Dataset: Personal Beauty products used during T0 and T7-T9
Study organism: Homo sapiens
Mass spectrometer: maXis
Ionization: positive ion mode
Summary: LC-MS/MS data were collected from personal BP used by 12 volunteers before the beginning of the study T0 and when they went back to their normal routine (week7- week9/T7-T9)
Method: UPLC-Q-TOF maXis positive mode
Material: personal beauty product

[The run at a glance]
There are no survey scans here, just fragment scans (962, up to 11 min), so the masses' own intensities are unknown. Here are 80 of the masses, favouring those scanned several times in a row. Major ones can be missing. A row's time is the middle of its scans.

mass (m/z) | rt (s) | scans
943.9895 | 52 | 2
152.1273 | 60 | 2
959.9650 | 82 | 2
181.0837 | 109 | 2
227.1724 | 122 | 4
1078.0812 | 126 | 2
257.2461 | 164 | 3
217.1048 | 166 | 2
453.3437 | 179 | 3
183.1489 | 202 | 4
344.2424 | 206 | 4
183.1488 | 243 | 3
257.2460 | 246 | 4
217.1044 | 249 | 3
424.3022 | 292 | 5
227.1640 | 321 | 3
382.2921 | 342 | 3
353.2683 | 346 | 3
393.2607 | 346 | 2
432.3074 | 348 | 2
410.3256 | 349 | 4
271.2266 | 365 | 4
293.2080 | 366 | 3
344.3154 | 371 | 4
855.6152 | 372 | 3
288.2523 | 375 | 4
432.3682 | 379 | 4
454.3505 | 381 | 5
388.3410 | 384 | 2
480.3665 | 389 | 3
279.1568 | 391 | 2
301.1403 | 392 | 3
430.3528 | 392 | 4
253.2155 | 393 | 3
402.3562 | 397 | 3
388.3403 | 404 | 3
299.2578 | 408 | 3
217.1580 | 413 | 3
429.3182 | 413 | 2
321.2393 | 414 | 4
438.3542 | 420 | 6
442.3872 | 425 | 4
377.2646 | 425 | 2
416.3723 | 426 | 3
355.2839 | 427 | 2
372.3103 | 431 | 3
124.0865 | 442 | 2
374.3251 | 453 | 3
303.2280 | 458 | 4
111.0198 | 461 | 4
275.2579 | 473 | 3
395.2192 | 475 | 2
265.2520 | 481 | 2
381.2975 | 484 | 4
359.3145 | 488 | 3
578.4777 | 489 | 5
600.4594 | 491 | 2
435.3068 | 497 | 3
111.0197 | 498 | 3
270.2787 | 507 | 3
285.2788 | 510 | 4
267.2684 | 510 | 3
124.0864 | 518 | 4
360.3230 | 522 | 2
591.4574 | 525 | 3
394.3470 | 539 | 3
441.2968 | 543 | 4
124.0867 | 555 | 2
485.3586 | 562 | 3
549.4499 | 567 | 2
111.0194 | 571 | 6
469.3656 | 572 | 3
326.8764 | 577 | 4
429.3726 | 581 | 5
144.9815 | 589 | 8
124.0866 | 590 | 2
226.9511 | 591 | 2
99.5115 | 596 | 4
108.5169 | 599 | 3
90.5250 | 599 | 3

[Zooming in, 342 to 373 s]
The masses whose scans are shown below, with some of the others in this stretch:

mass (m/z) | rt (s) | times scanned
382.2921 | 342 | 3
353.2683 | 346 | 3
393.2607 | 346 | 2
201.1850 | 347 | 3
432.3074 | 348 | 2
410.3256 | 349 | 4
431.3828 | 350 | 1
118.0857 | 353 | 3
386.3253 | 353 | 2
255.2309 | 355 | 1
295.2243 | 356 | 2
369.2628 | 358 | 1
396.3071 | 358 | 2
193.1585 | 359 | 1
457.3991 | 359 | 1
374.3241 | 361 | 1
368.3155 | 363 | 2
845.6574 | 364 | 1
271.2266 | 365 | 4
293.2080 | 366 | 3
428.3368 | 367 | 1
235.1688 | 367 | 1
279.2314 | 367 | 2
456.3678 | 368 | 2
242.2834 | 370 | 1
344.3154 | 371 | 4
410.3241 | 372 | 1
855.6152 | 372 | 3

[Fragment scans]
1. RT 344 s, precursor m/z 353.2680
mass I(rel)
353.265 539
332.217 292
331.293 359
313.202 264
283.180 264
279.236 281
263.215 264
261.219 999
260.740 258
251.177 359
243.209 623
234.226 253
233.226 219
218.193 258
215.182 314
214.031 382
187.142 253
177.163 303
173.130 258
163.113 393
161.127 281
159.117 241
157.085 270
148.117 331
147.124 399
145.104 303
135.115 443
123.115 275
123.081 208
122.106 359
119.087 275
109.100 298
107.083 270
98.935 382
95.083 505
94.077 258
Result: Tentative composition C21H37O4+. Some main peaks are unassigned, so the spectrum may be mixed.

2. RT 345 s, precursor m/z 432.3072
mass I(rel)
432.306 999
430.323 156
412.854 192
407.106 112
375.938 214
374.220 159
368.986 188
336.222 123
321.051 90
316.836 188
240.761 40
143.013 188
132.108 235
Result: Tentative composition C24H43NNaO4+. This ion alone may not settle the call.

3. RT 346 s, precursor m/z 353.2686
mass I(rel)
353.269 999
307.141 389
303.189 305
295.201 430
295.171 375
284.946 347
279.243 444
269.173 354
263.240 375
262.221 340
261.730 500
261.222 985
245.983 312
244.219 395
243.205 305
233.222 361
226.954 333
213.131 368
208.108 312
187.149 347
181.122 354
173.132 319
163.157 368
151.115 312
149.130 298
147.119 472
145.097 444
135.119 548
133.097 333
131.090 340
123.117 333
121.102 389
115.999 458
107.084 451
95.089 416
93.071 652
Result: A weak lead: MG 18:3, C21H36O4, [M+H]+. Some main peaks are unassigned, so the spectrum may be mixed.

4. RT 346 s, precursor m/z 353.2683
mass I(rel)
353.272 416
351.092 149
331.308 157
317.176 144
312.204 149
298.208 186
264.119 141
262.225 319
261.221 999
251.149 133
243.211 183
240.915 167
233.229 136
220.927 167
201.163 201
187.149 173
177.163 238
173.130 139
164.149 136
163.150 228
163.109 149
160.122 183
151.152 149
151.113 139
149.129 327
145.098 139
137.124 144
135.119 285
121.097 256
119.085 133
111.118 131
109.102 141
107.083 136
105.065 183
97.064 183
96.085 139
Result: The ion is C21H37O4+. Some main peaks are unassigned, so the spectrum may be mixed.

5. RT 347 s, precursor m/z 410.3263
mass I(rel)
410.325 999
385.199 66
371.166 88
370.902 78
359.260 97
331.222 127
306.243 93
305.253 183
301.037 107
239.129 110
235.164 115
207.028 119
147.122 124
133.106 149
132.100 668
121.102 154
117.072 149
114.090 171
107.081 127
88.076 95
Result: Tentative composition C24H44NO4+. Some main peaks are unassigned, so the spectrum may be mixed.

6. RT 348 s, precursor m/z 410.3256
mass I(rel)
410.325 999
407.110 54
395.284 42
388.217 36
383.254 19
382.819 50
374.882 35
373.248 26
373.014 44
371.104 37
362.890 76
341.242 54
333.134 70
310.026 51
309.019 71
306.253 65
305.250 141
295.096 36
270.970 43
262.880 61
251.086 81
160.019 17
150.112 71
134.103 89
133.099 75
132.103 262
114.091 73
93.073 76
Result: Tentative composition C24H44NO4+. A better scan would help confirm this.

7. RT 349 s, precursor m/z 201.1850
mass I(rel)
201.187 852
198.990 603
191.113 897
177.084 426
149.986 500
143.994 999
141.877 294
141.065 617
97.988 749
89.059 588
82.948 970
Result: Tentative composition C12H25O2+. Some main peaks are unassigned, so the spectrum may be mixed.

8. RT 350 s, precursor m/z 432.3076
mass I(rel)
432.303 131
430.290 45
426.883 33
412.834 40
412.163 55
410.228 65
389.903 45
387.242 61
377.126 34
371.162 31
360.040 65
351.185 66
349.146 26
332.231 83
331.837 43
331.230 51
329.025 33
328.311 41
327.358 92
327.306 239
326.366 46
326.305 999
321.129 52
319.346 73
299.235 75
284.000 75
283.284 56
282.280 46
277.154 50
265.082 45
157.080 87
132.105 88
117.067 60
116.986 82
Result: Tentative composition C24H43NNaO4+. This ion alone may not settle the call.
Peaks:
- 282.280 = C18H36NO+
- 326.305 = C20H40NO2+
- 432.303 = precursor

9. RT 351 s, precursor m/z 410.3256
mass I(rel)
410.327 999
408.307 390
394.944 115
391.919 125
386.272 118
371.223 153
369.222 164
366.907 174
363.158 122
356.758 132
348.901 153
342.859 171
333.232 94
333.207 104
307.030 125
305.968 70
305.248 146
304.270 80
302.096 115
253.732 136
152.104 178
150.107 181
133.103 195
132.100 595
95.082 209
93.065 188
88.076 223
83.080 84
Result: Tentative composition C24H44NO4+. A better scan would help confirm this. Some main peaks are unassigned, so the spectrum may be mixed.

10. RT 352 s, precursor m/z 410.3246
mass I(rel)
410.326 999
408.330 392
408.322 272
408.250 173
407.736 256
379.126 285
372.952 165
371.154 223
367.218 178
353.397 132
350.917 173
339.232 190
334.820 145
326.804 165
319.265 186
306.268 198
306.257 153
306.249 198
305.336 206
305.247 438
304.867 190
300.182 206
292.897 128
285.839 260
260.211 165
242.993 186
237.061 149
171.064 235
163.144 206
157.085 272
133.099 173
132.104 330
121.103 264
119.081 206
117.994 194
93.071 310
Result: Tentative composition C24H44NO4+. A better scan would help confirm this. Some main peaks are unassigned, so the spectrum may be mixed.

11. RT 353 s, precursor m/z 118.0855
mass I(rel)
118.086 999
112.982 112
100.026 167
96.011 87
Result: Tentative composition C5H12NO2+. A better scan would help confirm this.

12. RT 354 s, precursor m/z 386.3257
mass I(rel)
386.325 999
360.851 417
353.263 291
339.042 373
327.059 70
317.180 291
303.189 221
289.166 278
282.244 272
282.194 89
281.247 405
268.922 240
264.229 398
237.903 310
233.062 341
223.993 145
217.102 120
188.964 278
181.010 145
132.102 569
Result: Tentative composition C22H44NO4+. This ion alone may not settle the call. Some main peaks are unassigned, so the spectrum may be mixed.

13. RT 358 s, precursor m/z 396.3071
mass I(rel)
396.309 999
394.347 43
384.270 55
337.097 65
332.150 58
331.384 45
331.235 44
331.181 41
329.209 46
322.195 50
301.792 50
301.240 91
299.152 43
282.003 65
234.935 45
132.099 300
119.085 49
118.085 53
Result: Tentative composition C21H43NNaO4+. This ion alone may not settle the call.

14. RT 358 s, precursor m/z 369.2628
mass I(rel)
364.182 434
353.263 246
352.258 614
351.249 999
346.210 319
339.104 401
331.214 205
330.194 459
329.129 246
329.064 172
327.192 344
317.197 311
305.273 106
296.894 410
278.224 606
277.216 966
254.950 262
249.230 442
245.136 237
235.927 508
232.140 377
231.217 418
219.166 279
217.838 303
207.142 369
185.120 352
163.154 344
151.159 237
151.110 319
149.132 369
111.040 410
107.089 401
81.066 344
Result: Tentative composition C21H37O5+. Some main peaks are unassigned, so the spectrum may be mixed.

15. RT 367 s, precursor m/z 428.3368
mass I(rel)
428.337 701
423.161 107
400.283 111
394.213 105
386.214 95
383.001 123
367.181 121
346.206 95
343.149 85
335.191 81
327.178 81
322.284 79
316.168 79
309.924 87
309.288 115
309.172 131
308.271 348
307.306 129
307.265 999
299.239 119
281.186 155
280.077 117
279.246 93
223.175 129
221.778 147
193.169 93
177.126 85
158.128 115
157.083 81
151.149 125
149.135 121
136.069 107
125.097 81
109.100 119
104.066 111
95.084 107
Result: Tentative composition C24H46NO5+.

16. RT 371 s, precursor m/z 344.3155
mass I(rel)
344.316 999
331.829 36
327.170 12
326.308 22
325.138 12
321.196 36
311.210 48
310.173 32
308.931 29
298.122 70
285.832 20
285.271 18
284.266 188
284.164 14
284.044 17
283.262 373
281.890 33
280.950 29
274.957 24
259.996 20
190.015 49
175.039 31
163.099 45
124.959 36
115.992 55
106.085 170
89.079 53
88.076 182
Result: Likely formula C20H41NO3 ([M+H]+, ion C20H42NO3+).
Peaks:
- 88.076 = C4H10NO+
- 106.085 = C4H12NO2+
- 283.262 = C18H35O2+
- 326.308 = C20H40NO2+
- 344.316 = precursor
Chance of each structure for C20H41NO3 [M+H]+:
- N,N-bis(2-hydroxyethyl)hexadecanamide, CCCCCCCCCCCCCCCC(=O)N(CCO)CCO, p=38%
- other, p=62%

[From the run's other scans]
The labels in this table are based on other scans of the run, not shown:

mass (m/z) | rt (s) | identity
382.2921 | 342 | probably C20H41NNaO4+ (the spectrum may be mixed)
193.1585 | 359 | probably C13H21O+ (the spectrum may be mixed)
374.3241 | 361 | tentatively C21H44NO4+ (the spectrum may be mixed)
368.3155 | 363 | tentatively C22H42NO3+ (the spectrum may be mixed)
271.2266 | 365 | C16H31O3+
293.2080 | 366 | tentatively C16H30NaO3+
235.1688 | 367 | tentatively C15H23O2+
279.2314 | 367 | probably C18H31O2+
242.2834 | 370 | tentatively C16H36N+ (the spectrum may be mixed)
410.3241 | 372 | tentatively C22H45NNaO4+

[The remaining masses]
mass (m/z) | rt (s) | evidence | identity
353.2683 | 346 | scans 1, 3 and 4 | tentatively MG 18:3, C21H36O4 [M+H]+ (the spectrum may be mixed)
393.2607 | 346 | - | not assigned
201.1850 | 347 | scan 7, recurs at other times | tentatively C12H25O2+ (the spectrum may be mixed) (perhaps background, or a peak's tail)
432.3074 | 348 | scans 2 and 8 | tentatively C24H43NNaO4+
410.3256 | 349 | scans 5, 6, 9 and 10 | tentatively C24H44NO4+ (the spectrum may be mixed)
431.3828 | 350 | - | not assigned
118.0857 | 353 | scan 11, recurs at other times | tentatively C5H12NO2+ (perhaps background, or a peak's tail)
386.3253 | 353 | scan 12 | tentatively C22H44NO4+ (the spectrum may be mixed)
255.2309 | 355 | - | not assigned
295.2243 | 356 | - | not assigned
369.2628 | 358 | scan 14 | tentatively C21H37O5+ (the spectrum may be mixed)
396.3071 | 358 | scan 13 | tentatively C21H43NNaO4+
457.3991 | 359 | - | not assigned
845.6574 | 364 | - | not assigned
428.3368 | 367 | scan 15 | tentatively C24H46NO5+
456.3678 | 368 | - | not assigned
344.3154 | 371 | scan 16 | probably C20H41NO3 [M+H]+
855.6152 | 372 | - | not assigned